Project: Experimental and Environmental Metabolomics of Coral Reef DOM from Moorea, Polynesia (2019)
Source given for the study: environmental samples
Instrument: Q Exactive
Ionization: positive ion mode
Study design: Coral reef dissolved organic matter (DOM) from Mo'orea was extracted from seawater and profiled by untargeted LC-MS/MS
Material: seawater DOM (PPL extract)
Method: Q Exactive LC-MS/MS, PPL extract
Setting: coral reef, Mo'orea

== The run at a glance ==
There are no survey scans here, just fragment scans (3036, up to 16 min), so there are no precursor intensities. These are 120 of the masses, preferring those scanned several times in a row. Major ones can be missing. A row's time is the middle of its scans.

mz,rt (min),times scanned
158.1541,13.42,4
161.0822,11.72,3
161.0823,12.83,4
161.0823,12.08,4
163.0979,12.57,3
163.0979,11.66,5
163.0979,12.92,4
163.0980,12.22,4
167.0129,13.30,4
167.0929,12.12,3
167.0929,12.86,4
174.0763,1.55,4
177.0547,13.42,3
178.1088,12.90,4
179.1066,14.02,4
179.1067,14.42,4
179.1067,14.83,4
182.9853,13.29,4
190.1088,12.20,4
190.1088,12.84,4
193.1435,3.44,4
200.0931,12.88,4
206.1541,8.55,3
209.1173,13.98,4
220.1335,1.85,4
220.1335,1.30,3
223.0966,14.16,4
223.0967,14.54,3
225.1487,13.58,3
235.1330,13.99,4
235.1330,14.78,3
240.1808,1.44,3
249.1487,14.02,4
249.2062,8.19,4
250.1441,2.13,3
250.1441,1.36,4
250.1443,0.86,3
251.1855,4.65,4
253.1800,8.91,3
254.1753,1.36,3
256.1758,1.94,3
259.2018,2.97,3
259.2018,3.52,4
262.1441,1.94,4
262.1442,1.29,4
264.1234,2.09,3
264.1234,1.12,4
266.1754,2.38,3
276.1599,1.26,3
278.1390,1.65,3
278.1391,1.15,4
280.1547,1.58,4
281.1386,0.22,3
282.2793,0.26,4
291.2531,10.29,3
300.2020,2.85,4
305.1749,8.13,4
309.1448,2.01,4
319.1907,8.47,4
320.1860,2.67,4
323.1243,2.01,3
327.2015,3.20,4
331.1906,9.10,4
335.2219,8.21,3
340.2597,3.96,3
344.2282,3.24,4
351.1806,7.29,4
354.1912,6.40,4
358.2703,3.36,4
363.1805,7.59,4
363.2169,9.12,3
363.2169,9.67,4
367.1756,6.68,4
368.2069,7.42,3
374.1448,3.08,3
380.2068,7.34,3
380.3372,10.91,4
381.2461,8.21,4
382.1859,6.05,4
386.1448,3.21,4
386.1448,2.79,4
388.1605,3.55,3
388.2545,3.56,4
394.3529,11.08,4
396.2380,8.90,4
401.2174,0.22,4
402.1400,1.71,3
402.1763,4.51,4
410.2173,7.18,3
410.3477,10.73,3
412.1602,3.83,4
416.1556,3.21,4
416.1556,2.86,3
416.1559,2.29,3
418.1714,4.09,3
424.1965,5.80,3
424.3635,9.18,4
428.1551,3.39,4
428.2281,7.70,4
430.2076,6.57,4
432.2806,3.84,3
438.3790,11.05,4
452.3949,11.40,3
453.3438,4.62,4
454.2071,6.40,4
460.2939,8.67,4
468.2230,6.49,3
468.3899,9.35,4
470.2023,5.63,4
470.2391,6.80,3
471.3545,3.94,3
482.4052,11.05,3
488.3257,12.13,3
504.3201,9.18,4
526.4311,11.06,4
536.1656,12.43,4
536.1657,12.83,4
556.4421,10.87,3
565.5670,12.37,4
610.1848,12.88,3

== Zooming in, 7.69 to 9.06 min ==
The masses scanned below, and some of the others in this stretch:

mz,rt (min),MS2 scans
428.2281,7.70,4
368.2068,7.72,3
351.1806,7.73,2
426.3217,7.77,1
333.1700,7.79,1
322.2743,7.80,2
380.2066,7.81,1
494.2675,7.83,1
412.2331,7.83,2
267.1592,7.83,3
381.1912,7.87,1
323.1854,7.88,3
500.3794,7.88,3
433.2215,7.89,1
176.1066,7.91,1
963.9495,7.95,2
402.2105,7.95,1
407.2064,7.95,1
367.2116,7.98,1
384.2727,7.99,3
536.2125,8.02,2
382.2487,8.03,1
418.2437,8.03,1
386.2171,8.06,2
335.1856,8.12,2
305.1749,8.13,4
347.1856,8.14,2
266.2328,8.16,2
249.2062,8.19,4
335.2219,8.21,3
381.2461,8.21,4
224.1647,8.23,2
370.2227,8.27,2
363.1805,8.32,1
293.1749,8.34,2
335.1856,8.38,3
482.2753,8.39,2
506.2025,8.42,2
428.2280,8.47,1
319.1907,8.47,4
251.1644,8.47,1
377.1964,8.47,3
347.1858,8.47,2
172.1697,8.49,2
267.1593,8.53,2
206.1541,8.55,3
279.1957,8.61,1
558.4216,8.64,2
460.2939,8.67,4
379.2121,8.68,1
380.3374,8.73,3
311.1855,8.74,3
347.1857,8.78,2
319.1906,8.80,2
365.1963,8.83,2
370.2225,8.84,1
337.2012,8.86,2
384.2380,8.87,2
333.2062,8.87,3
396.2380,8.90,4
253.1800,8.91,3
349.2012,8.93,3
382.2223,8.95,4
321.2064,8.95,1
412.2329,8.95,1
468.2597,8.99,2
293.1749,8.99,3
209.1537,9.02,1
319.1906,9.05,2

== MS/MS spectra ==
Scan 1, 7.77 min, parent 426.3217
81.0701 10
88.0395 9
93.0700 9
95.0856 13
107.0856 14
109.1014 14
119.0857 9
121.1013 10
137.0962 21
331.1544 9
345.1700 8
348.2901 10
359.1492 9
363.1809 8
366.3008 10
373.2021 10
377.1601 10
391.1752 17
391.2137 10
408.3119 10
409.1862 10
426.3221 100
Tentative composition C24H44NO5+. Confidence 0.73.
Peak assignments: 426.3221 = precursor; 408.3119 = C24H42NO4+ (H2O lost); 366.3008 = C22H40NO3+ (C2H4O2 lost); 348.2901 = C22H38NO2+ (C2H6O3 lost); 137.0962 = C9H13O+; 121.1013 = C9H13+; 119.0857 = C9H11+; 109.1014 = C8H13+; 107.0856 = C8H11+; 95.0856 = C7H11+; 93.0700 = C7H9+; 88.0395 = C3H6NO2+; 81.0701 = C6H9+

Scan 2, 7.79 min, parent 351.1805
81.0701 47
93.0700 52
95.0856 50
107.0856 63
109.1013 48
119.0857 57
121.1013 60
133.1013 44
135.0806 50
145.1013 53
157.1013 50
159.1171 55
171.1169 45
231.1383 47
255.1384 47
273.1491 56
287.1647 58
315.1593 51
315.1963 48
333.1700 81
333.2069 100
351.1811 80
Likely formula C19H26O6 ([M+H]+, ion C19H27O6+). Confidence 0.92.
Peak assignments: 351.1811 = precursor; 333.1700 = C19H25O5+ (H2O lost); 315.1593 = C19H23O4+ (2 H2O lost); 287.1647 = C18H23O3+ (CH2O2 + H2O lost); 273.1491 = C17H21O3+ (C2H6O3 lost); 255.1384 = C17H19O2+; 231.1383 = C15H19O2+ (C4H8O4 lost); 171.1169 = C13H15+ (C6H12O6 lost); 159.1171 = C12H15+ (C7H12O6 lost); 157.1013 = C12H13+ (C7H14O6 lost); 145.1013 = C11H13+; 135.0806 = C9H11O+; 133.1013 = C10H13+; 121.1013 = C9H13+; 119.0857 = C9H11+; 109.1013 = C8H13+; 107.0856 = C8H11+; 95.0856 = C7H11+; 93.0700 = C7H9+; 81.0701 = C6H9+

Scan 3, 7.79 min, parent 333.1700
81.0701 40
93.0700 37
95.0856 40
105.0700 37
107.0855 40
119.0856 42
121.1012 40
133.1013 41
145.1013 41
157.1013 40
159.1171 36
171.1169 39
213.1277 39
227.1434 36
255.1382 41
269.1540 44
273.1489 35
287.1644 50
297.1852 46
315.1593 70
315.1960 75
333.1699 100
Comes out with scan 2, and together they fit one molecule, C19H26O6, as [M+H]+ there and [M+H-H2O]+ here. The ion is then C19H25O5+.
Peak assignments: 333.1699 = precursor; 315.1593 = C19H23O4+ (H2O lost); 287.1644 = C18H23O3+ (CH2O2 lost); 273.1489 = C17H21O3+ (C2H4O2 lost); 269.1540 = C18H21O2+ (CH2O2 + H2O lost); 255.1382 = C17H19O2+ (C2H6O3 lost); 227.1434 = C16H19O+ (C3H6O4 lost); 213.1277 = C15H17O+ (C4H8O4 lost); 171.1169 = C13H15+ (C6H10O5 lost); 159.1171 = C12H15+ (C7H10O5 lost); 157.1013 = C12H13+ (C7H12O5 lost); 145.1013 = C11H13+ (C8H12O5 lost); 133.1013 = C10H13+; 121.1012 = C9H13+; 119.0856 = C9H11+; 107.0855 = C8H11+; 105.0700 = C8H9+; 95.0856 = C7H11+; 93.0700 = C7H9+; 81.0701 = C6H9+

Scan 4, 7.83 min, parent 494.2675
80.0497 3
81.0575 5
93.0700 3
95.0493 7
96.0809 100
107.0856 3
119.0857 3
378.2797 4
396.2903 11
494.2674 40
Losses from the precursor: H3PO4 to 396.2903. Formula candidates: C26H41NO6P+ 0.74. The first would be C26H40NO6P as [M+H]+. If C26H41NO6P+: fragment formulas: 396.2903 C26H38NO2+, 96.0809 C6H10N+, 95.0493 C6H7O+. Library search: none.

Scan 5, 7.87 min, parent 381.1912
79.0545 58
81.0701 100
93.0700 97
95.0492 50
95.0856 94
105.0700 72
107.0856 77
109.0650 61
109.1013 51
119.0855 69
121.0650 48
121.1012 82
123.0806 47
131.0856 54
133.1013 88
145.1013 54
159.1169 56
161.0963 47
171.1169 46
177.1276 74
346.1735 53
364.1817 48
Tentative composition C20H29O7+. Confidence 0.78.
Peak assignments: 177.1276 = C12H17O+; 171.1169 = C13H15+; 161.0963 = C11H13O+; 159.1169 = C12H15+; 145.1013 = C11H13+; 133.1013 = C10H13+; 131.0856 = C10H11+; 123.0806 = C8H11O+; 121.1012 = C9H13+; 121.0650 = C8H9O+; 119.0855 = C9H11+; 109.1013 = C8H13+; 109.0650 = C7H9O+; 107.0856 = C8H11+; 105.0700 = C8H9+; 95.0856 = C7H11+; 95.0492 = C6H7O+; 93.0700 = C7H9+; 81.0701 = C6H9+; 79.0545 = C6H7+

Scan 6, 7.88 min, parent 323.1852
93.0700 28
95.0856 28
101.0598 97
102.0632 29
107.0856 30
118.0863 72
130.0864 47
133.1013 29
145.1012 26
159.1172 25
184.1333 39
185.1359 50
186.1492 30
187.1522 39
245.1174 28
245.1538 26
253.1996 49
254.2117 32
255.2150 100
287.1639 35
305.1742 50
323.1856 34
Tentative composition C18H27O5+. Confidence 0.52.
Peak assignments: 323.1856 = precursor; 305.1742 = C18H25O4+ (H2O lost); 287.1639 = C18H23O3+ (2 H2O lost); 245.1538 = C16H21O2+ (C2H6O3 lost); 245.1174 = C15H17O3+; 159.1172 = C12H15+ (C6H12O5 lost); 145.1012 = C11H13+ (C7H14O5 lost); 133.1013 = C10H13+ (C8H14O5 lost); 107.0856 = C8H11+; 101.0598 = C5H9O2+; 95.0856 = C7H11+; 93.0700 = C7H9+

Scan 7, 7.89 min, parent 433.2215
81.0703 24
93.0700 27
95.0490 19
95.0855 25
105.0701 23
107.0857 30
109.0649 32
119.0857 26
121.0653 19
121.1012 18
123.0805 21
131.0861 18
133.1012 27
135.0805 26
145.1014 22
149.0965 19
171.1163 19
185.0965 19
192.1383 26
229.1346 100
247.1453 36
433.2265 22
Tentative composition C24H33O7+. Confidence 0.54.
Peak assignments: 433.2265 = precursor; 185.0965 = C13H13O+; 171.1163 = C13H15+; 149.0965 = C10H13O+; 145.1014 = C11H13+; 135.0805 = C9H11O+; 133.1012 = C10H13+; 131.0861 = C10H11+; 123.0805 = C8H11O+; 121.1012 = C9H13+; 121.0653 = C8H9O+; 119.0857 = C9H11+; 109.0649 = C7H9O+; 107.0857 = C8H11+; 105.0701 = C8H9+; 95.0855 = C7H11+; 95.0490 = C6H7O+; 93.0700 = C7H9+; 81.0703 = C6H9+

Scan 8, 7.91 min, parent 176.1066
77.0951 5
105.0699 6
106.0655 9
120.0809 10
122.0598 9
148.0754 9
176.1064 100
Tentative composition C11H14NO+. This scan alone may not settle the call. Confidence 0.89.
Peak assignments: 176.1064 = precursor; 148.0754 = C9H10NO+ (C2H4 lost); 122.0598 = C7H8NO+ (C4H6 lost); 120.0809 = C8H10N+ (C3H4O lost); 106.0655 = C7H8N+ (C4H6O lost); 105.0699 = C8H9+ (C3H5NO lost)

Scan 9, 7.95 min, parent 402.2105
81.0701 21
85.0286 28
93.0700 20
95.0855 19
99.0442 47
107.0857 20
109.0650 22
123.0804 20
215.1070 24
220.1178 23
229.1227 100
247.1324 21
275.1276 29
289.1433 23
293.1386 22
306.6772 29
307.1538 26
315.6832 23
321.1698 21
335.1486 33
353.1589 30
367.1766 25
Low-mass fragments fit 123.0804 C8H11O+, 109.0650 C7H9O+, 107.0857 C8H11+, 99.0442 C5H7O2+, 95.0855 C7H11+, 93.0700 C7H9+, 85.0286 C4H5O2+, 81.0701 C6H9+. Formula: undetermined. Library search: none.

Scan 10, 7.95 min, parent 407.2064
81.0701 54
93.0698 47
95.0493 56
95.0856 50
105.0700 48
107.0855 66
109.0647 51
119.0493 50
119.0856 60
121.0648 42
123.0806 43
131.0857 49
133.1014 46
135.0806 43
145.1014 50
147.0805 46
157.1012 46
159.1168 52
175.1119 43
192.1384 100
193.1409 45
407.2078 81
Likely formula C22H30O7 ([M+H]+, ion C22H31O7+). Confidence 0.87.
Peak assignments: 407.2078 = precursor; 175.1119 = C12H15O+; 159.1168 = C12H15+; 157.1012 = C12H13+; 147.0805 = C10H11O+; 145.1014 = C11H13+; 135.0806 = C9H11O+; 133.1014 = C10H13+; 131.0857 = C10H11+; 123.0806 = C8H11O+; 121.0648 = C8H9O+; 119.0856 = C9H11+; 119.0493 = C8H7O+; 109.0647 = C7H9O+; 107.0855 = C8H11+; 105.0700 = C8H9+; 95.0856 = C7H11+; 95.0493 = C6H7O+; 93.0698 = C7H9+; 81.0701 = C6H9+

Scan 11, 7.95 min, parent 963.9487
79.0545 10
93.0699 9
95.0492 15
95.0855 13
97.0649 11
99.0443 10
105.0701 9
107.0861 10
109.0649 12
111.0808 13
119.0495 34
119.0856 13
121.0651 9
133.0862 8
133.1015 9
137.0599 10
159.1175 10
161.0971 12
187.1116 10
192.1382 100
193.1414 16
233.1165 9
Low-mass fragments fit 137.0599 C8H9O2+, 133.1015 C10H13+, 133.0862 C6H13O3+, 121.0651 C8H9O+, 119.0856 C9H11+, 111.0808 C7H11O+, 109.0649 C7H9O+, 107.0861 C8H11+, 105.0701 C8H9+, 99.0443 C5H7O2+, 97.0649 C6H9O+, 95.0855 C7H11+, 95.0492 C6H7O+, 93.0699 C7H9+, 79.0545 C6H7+. Formula: undetermined. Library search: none.

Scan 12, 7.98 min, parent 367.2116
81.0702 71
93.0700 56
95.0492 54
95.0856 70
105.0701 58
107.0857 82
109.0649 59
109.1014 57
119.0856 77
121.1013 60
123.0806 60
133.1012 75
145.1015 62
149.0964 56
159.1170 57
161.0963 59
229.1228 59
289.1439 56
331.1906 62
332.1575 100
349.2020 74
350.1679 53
Composition C20H31O6+; not identified further. Confidence 1.00.
Peak assignments: 349.2020 = C20H29O5+ (H2O lost); 331.1906 = C20H27O4+ (2 H2O lost); 289.1439 = C17H21O4+; 161.0963 = C11H13O+; 159.1170 = C12H15+; 149.0964 = C10H13O+; 145.1015 = C11H13+; 133.1012 = C10H13+; 123.0806 = C8H11O+; 121.1013 = C9H13+; 119.0856 = C9H11+; 109.1014 = C8H13+; 109.0649 = C7H9O+; 107.0857 = C8H11+; 105.0701 = C8H9+; 95.0856 = C7H11+; 95.0492 = C6H7O+; 93.0700 = C7H9+; 81.0702 = C6H9+

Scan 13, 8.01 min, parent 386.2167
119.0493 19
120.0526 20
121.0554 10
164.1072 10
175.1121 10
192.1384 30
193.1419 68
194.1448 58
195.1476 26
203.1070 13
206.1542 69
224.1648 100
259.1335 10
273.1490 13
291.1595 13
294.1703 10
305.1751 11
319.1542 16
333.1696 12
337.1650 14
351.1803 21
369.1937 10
Likely formula C19H31NO7 ([M+H]+, ion C19H32NO7+). This scan alone may not settle the call. Confidence 0.83.
Peak assignments: 351.1803 = C19H27O6+ (H2O + NH3 lost); 337.1650 = C18H25O6+; 333.1696 = C19H25O5+ (2 H2O + NH3 lost); 319.1542 = C18H23O5+; 305.1751 = C18H25O4+; 294.1703 = C16H24NO4+ (C3H8O3 lost); 291.1595 = C17H23O4+; 273.1490 = C17H21O3+; 259.1335 = C16H19O3+; 224.1648 = C13H22NO2+ (C6H10O5 lost); 206.1542 = C13H20NO+ (C6H12O6 lost); 203.1070 = C13H15O2+; 192.1384 = C12H18NO+ (C7H14O6 lost); 175.1121 = C12H15O+; 164.1072 = C10H14NO+; 119.0493 = C8H7O+

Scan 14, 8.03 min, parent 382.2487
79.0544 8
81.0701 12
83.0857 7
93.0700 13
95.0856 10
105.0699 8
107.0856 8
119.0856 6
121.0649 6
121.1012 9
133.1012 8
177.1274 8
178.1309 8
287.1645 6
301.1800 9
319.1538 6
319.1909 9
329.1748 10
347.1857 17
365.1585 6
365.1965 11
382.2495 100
Low-mass fragments fit 133.1012 C10H13+, 121.1012 C9H13+, 121.0649 C8H9O+, 119.0856 C9H11+, 107.0856 C8H11+, 105.0699 C8H9+, 95.0856 C7H11+, 93.0700 C7H9+, 83.0857 C6H11+, 81.0701 C6H9+, 79.0544 C6H7+. Formula: undetermined. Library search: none.

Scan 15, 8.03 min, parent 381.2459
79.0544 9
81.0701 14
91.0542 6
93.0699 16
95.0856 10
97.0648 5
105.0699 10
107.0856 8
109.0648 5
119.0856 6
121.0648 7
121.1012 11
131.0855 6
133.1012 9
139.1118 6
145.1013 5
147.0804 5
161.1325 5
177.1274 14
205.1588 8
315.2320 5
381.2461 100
Formula candidates: C22H37O3S+ 0.57. If C22H37O3S+: assigned ions: 315.2320 C21H31O2+, 205.1588 C14H21O+, 177.1274 C12H17O+, 161.1325 C12H17+, 147.0804 C10H11O+, 145.1013 C11H13+, 139.1118 C9H15O+, 133.1012 C10H13+, 131.0855 C10H11+, 121.1012 C9H13+, 121.0648 C8H9O+, 119.0856 C9H11+, 109.0648 C7H9O+, 107.0856 C8H11+, 105.0699 C8H9+, 97.0648 C6H9O+, 95.0856 C7H11+, 93.0699 C7H9+, 91.0542 C7H7+, 81.0701 C6H9+, 79.0544 C6H7+. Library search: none.

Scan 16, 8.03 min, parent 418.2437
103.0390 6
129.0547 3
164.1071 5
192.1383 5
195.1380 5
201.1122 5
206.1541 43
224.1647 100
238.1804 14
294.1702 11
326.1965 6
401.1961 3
Tentative composition C20H36NO8+. Confidence 0.74.
Peak assignments: 326.1965 = C17H28NO5+ (C3H8O3 lost); 238.1804 = C14H24NO2+ (C6H12O6 lost); 224.1647 = C13H22NO2+ (C7H14O6 lost); 206.1541 = C13H20NO+; 201.1122 = C10H17O4+; 195.1380 = C12H19O2+; 192.1383 = C12H18NO+; 164.1071 = C10H14NO+; 103.0390 = C4H7O3+

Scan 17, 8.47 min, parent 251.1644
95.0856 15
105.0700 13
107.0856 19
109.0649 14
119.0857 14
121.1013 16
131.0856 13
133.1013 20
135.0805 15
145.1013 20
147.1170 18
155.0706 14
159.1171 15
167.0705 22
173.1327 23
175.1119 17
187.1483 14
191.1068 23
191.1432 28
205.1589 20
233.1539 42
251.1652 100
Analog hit: 7alpha-Hydroxydehydrocostus lactone | C=C1CCC2(O)C(=C)C(=O)OC2C2C(=C)CCC12 | [M+H]+ | delta +4.0313 | +H4. So [M+H]+ of C15H22O3. The scaffold is a hypothesis.
Peak assignments: 251.1652 = precursor; 233.1539 = C15H21O2+ (H2O lost); 205.1589 = C14H21O+ (CH2O2 lost); 191.1432 = C13H19O+ (C2H4O2 lost); 187.1483 = C14H19+ (CH2O2 + H2O lost); 175.1119 = C12H15O+ (C3H8O2 lost); 173.1327 = C13H17+ (C2H6O3 lost); 159.1171 = C12H15+ (C3H8O3 lost); 147.1170 = C11H15+ (C4H8O3 lost); 145.1013 = C11H13+ (C4H10O3 lost); 135.0805 = C9H11O+ (C6H12O2 lost); 133.1013 = C10H13+ (C5H10O3 lost); 131.0856 = C10H11+ (C5H12O3 lost); 121.1013 = C9H13+ (C6H10O3 lost); 119.0857 = C9H11+ (C6H12O3 lost); 109.0649 = C7H9O+ (C8H14O2 lost); 107.0856 = C8H11+ (C7H12O3 lost); 105.0700 = C8H9+ (C7H14O3 lost); 95.0856 = C7H11+ (C8H12O3 lost)

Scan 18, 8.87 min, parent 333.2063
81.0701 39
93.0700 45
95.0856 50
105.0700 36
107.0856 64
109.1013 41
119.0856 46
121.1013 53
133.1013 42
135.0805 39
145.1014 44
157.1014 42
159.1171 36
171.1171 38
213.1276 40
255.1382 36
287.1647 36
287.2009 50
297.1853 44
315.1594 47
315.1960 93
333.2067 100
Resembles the [M+H-H2O]+ spectrum of 7-hydroxy-10-(hydroxymethyl)-4,8,11,15-tetramethylbicyclo[11.2.0]pentadeca-4,8,14-trien-6-one (CC1=CC(=O)C(O)C(C)=CC(CO)C(C)CC2C=C(C)C2CC1, m/z 301.2162); the precursor differs by +O2. Ion formula C20H29O4+. Treat the relationship as a lead only.
Peak assignments: 333.2067 = precursor; 315.1960 = C20H27O3+ (H2O lost); 297.1853 = C20H25O2+ (2 H2O lost); 287.2009 = C19H27O2+ (CH2O2 lost); 255.1382 = C17H19O2+; 213.1276 = C15H17O+ (C5H12O3 lost); 171.1171 = C13H15+ (C7H14O4 lost); 159.1171 = C12H15+ (C8H14O4 lost); 157.1014 = C12H13+ (C8H16O4 lost); 145.1014 = C11H13+ (C9H16O4 lost); 135.0805 = C9H11O+ (C11H18O3 lost); 133.1013 = C10H13+; 121.1013 = C9H13+; 119.0856 = C9H11+; 109.1013 = C8H13+; 107.0856 = C8H11+; 105.0700 = C8H9+; 95.0856 = C7H11+; 93.0700 = C7H9+; 81.0701 = C6H9+

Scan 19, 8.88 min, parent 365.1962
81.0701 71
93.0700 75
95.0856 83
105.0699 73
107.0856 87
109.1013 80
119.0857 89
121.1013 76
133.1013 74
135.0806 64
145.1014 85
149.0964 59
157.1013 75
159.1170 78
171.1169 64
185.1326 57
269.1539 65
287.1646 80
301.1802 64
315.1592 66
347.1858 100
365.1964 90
Composition C20H29O6+; not identified further. Confidence 0.99.
Peak assignments: 365.1964 = precursor; 347.1858 = C20H27O5+ (H2O lost); 315.1592 = C19H23O4+; 301.1802 = C19H25O3+ (CH2O2 + H2O lost); 287.1646 = C18H23O3+ (C2H6O3 lost); 269.1539 = C18H21O2+; 185.1326 = C14H17+ (C6H12O6 lost); 171.1169 = C13H15+ (C7H14O6 lost); 159.1170 = C12H15+; 157.1013 = C12H13+; 149.0964 = C10H13O+; 145.1014 = C11H13+; 135.0806 = C9H11O+; 133.1013 = C10H13+; 121.1013 = C9H13+; 119.0857 = C9H11+; 109.1013 = C8H13+; 107.0856 = C8H11+; 105.0699 = C8H9+; 95.0856 = C7H11+; 93.0700 = C7H9+; 81.0701 = C6H9+

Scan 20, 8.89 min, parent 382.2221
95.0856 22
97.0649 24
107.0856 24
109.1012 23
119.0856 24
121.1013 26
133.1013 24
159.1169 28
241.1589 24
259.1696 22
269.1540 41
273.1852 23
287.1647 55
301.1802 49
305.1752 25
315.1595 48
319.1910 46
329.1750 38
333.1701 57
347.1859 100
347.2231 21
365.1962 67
Likely formula C20H28O6 ([M+NH4]+, ion C20H32NO6+). Confidence 0.99.
Peak assignments: 365.1962 = C20H29O6+ (NH3 lost); 347.1859 = C20H27O5+ (H2O + NH3 lost); 333.1701 = C19H25O5+; 329.1750 = C20H25O4+ (2 H2O + NH3 lost); 319.1910 = C19H27O4+ (CH5NO2 lost); 315.1595 = C19H23O4+; 305.1752 = C18H25O4+ (C2H7NO2 lost); 301.1802 = C19H25O3+; 287.1647 = C18H23O3+; 273.1852 = C18H25O2+ (C2H7NO4 lost); 269.1540 = C18H21O2+; 259.1696 = C17H23O2+ (C3H9NO4 lost); 241.1589 = C17H21O+; 159.1169 = C12H15+; 133.1013 = C10H13+; 121.1013 = C9H13+; 119.0856 = C9H11+; 109.1012 = C8H13+; 107.0856 = C8H11+; 97.0649 = C6H9O+; 95.0856 = C7H11+

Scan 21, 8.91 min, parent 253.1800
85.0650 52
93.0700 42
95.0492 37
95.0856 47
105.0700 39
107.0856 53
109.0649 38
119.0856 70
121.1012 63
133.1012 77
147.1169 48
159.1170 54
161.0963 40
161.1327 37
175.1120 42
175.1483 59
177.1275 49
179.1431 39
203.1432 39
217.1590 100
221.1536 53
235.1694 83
Likely formula C15H24O3 ([M+H]+, ion C15H25O3+). Confidence 0.83.
Chance of each structure for C15H24O3 [M+H]+: 6% 7-methylidene-10-oxo-4-propan-2-ylundec-5-enoic acid, C=C(C=CC(CCC(=O)O)C(C)C)CCC(C)=O; 4% CC1CCC2C(C)(C)OC3OC4(C)CCC1C32O4; 4% COC1CCC2(C)CCC3CC2(OC3(C)C)C1=O; 86% not listed
Peak assignments: 235.1694 = C15H23O2+ (H2O lost); 221.1536 = C14H21O2+ (CH4O lost); 217.1590 = C15H21O+ (2 H2O lost); 203.1432 = C14H19O+; 179.1431 = C12H19O+ (C3H6O2 lost); 177.1275 = C12H17O+ (C3H8O2 lost); 175.1483 = C13H19+ (C2H6O3 lost); 175.1120 = C12H15O+; 161.1327 = C12H17+ (C3H8O3 lost); 159.1170 = C12H15+; 147.1169 = C11H15+ (C4H10O3 lost); 133.1012 = C10H13+ (C5H12O3 lost); 121.1012 = C9H13+ (C6H12O3 lost); 119.0856 = C9H11+ (C6H14O3 lost); 109.0649 = C7H9O+ (C8H16O2 lost); 107.0856 = C8H11+ (C7H14O3 lost); 105.0700 = C8H9+ (C7H16O3 lost); 95.0856 = C7H11+ (C8H14O3 lost); 95.0492 = C6H7O+ (C9H18O2 lost); 93.0700 = C7H9+ (C8H16O3 lost); 85.0650 = C5H9O+ (C10H16O2 lost)

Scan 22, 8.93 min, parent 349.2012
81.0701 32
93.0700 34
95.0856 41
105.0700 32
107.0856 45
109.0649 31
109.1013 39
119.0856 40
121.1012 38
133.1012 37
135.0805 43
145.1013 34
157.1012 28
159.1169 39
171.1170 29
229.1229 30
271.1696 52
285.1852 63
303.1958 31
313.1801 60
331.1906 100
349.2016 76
Composition C20H29O5+; not identified further. Confidence 1.00.
Peak assignments: 349.2016 = precursor; 331.1906 = C20H27O4+ (H2O lost); 313.1801 = C20H25O3+ (2 H2O lost); 303.1958 = C19H27O3+ (CH2O2 lost); 285.1852 = C19H25O2+ (CH2O2 + H2O lost); 271.1696 = C18H23O2+ (C2H6O3 lost); 229.1229 = C15H17O2+ (C5H12O3 lost); 171.1170 = C13H15+ (C7H14O5 lost); 159.1169 = C12H15+ (C8H14O5 lost); 157.1012 = C12H13+ (C8H16O5 lost); 145.1013 = C11H13+; 135.0805 = C9H11O+; 133.1012 = C10H13+; 121.1012 = C9H13+; 119.0856 = C9H11+; 109.1013 = C8H13+; 109.0649 = C7H9O+; 107.0856 = C8H11+; 105.0700 = C8H9+; 95.0856 = C7H11+; 93.0700 = C7H9+; 81.0701 = C6H9+

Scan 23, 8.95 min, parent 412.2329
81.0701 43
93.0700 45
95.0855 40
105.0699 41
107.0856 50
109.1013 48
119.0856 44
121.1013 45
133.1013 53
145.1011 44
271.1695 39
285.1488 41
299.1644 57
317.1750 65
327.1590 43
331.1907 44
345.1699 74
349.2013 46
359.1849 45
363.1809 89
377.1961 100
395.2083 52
Likely formula C21H30O7 ([M+NH4]+, ion C21H34NO7+). Confidence 0.91.
Peak assignments: 377.1961 = C21H29O6+ (H2O + NH3 lost); 363.1809 = C20H27O6+; 359.1849 = C21H27O5+ (2 H2O + NH3 lost); 349.2013 = C20H29O5+ (CH5NO2 lost); 345.1699 = C20H25O5+; 331.1907 = C20H27O4+; 327.1590 = C20H23O4+; 317.1750 = C19H25O4+; 299.1644 = C19H23O3+; 285.1488 = C18H21O3+; 271.1695 = C18H23O2+; 145.1011 = C11H13+; 133.1013 = C10H13+; 121.1013 = C9H13+; 119.0856 = C9H11+; 109.1013 = C8H13+; 107.0856 = C8H11+; 105.0699 = C8H9+; 95.0855 = C7H11+; 93.0700 = C7H9+; 81.0701 = C6H9+

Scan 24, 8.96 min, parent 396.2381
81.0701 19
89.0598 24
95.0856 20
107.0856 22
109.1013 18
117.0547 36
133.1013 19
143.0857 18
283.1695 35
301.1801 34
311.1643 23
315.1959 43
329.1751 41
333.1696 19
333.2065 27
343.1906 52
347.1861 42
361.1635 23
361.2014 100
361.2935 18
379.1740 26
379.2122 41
Likely formula C21H30O6 ([M+NH4]+, ion C21H34NO6+). Confidence 0.97.
Peak assignments: 379.2122 = C21H31O6+ (NH3 lost); 361.2014 = C21H29O5+ (H2O + NH3 lost); 347.1861 = C20H27O5+; 343.1906 = C21H27O4+ (2 H2O + NH3 lost); 333.2065 = C20H29O4+ (CH5NO2 lost); 333.1696 = C19H25O5+; 329.1751 = C20H25O4+; 315.1959 = C20H27O3+; 311.1643 = C20H23O3+; 301.1801 = C19H25O3+; 283.1695 = C19H23O2+; 143.0857 = C11H11+; 133.1013 = C10H13+; 117.0547 = C5H9O3+; 109.1013 = C8H13+; 107.0856 = C8H11+; 95.0856 = C7H11+; 81.0701 = C6H9+

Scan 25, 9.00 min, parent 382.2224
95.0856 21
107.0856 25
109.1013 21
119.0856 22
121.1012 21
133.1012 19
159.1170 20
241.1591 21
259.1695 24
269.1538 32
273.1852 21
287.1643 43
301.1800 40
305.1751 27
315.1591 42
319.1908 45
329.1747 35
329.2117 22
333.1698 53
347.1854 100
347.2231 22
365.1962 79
Likely formula C20H28O6 ([M+NH4]+, ion C20H32NO6+). Confidence 0.98.
Peak assignments: 365.1962 = C20H29O6+ (NH3 lost); 347.1854 = C20H27O5+ (H2O + NH3 lost); 333.1698 = C19H25O5+; 329.1747 = C20H25O4+ (2 H2O + NH3 lost); 319.1908 = C19H27O4+ (CH5NO2 lost); 315.1591 = C19H23O4+; 305.1751 = C18H25O4+ (C2H7NO2 lost); 301.1800 = C19H25O3+; 287.1643 = C18H23O3+; 273.1852 = C18H25O2+ (C2H7NO4 lost); 269.1538 = C18H21O2+; 259.1695 = C17H23O2+ (C3H9NO4 lost); 241.1591 = C17H21O+; 159.1170 = C12H15+; 133.1012 = C10H13+; 121.1012 = C9H13+; 119.0856 = C9H11+; 109.1013 = C8H13+; 107.0856 = C8H11+; 95.0856 = C7H11+

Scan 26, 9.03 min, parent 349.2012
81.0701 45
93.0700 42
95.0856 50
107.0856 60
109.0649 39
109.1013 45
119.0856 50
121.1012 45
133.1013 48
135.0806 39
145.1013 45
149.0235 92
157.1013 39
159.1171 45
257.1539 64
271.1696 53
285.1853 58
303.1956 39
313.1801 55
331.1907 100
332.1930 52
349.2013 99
Composition C20H29O5+; not identified further. Confidence 1.00.
Peak assignments: 349.2013 = precursor; 331.1907 = C20H27O4+ (H2O lost); 313.1801 = C20H25O3+ (2 H2O lost); 303.1956 = C19H27O3+ (CH2O2 lost); 285.1853 = C19H25O2+ (CH2O2 + H2O lost); 271.1696 = C18H23O2+ (C2H6O3 lost); 257.1539 = C17H21O2+ (C3H8O3 lost); 159.1171 = C12H15+ (C8H14O5 lost); 157.1013 = C12H13+ (C8H16O5 lost); 149.0235 = C8H5O3+; 145.1013 = C11H13+; 135.0806 = C9H11O+; 133.1013 = C10H13+; 121.1012 = C9H13+; 119.0856 = C9H11+; 109.1013 = C8H13+; 109.0649 = C7H9O+; 107.0856 = C8H11+; 95.0856 = C7H11+; 93.0700 = C7H9+; 81.0701 = C6H9+

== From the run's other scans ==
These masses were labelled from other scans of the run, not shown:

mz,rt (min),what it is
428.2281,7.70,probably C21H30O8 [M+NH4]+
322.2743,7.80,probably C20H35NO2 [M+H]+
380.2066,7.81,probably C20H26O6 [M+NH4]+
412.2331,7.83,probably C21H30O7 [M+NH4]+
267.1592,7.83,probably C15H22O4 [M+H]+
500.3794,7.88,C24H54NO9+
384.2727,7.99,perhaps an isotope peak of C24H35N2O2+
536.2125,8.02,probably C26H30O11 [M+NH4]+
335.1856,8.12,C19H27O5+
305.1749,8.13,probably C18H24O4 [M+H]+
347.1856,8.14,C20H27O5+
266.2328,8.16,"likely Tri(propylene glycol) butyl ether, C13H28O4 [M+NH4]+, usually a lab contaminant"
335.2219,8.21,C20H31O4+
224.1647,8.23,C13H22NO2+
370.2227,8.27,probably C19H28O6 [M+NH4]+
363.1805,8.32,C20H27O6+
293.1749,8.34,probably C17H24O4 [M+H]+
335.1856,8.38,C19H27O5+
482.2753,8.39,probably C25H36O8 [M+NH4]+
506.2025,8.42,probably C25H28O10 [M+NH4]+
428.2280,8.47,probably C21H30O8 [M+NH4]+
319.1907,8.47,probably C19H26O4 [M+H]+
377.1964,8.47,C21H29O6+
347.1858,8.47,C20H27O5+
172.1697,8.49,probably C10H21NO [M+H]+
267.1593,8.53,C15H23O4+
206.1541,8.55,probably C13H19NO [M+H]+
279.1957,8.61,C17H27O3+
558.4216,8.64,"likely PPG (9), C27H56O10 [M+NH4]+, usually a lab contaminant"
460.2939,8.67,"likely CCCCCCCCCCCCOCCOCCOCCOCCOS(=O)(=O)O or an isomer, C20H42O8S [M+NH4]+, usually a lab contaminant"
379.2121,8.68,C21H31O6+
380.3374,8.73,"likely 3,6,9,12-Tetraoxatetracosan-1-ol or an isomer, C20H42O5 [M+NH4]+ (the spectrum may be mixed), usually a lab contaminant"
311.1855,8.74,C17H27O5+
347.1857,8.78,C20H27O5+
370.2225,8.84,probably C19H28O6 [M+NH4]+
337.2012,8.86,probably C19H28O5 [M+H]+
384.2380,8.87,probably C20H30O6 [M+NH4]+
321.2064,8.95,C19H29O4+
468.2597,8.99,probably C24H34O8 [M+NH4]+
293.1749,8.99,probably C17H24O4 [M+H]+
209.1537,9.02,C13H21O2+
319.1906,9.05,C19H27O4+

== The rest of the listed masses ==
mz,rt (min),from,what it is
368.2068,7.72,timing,probably [M+NH4]+ of the molecule that gives 351.1806 (C19H26O6)
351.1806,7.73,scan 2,probably C19H26O6 [M+H]+
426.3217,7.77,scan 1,tentatively C24H44NO5+
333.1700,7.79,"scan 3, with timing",probably [M+H-H2O]+ of the molecule that gives 351.1806 (C19H26O6)
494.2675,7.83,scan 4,no label
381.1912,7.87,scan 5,tentatively C20H29O7+
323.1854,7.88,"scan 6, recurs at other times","tentatively C18H27O5+ (perhaps background, or a peak's tail)"
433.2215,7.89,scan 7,tentatively C24H33O7+
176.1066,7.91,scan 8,tentatively C11H14NO+
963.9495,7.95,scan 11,no label
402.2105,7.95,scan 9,no label
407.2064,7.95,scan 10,probably C22H30O7 [M+H]+
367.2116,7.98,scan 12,C20H31O6+
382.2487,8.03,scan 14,no label
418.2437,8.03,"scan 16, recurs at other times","tentatively C20H36NO8+ (perhaps background, or a peak's tail)"
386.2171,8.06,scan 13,probably C19H31NO7 [M+H]+
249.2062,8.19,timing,"probably [M+H]+ of the molecule that gives 266.2328 (likely Tri(propylene glycol) butyl ether), usually a lab contaminant"
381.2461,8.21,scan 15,no label
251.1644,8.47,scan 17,probably C15H22O3 [M+H]+
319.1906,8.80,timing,probably [M+H-H2O]+ of the molecule that gives 337.2012 (C19H28O5)
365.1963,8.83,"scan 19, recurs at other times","C20H29O6+ (perhaps background, or a peak's tail)"
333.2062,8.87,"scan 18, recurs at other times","C20H29O4+ (perhaps background, or a peak's tail)"
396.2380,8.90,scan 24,probably C21H30O6 [M+NH4]+
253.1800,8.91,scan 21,probably C15H24O3 [M+H]+
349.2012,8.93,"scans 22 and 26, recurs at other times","C20H29O5+ (perhaps background, or a peak's tail)"
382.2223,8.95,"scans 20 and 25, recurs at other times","probably C20H28O6 [M+NH4]+ (perhaps background, or a peak's tail)"
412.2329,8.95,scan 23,probably C21H30O7 [M+NH4]+

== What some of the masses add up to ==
- At 7.73 min, 3 masses probably come from one molecule, C19H26O6: 351.1806 [M+H]+, 368.2068 [M+NH4]+ and 333.1700 [M+H-H2O]+.
- At 8.16 min, 2 masses probably come from one molecule, likely Tri(propylene glycol) butyl ether (C13H28O4), usually a lab contaminant: 266.2328 [M+NH4]+ and 249.2062 [M+H]+.
- At 8.86 min, 2 masses probably come from one molecule, C19H28O5: 337.2012 [M+H]+ and 319.1906 [M+H-H2O]+.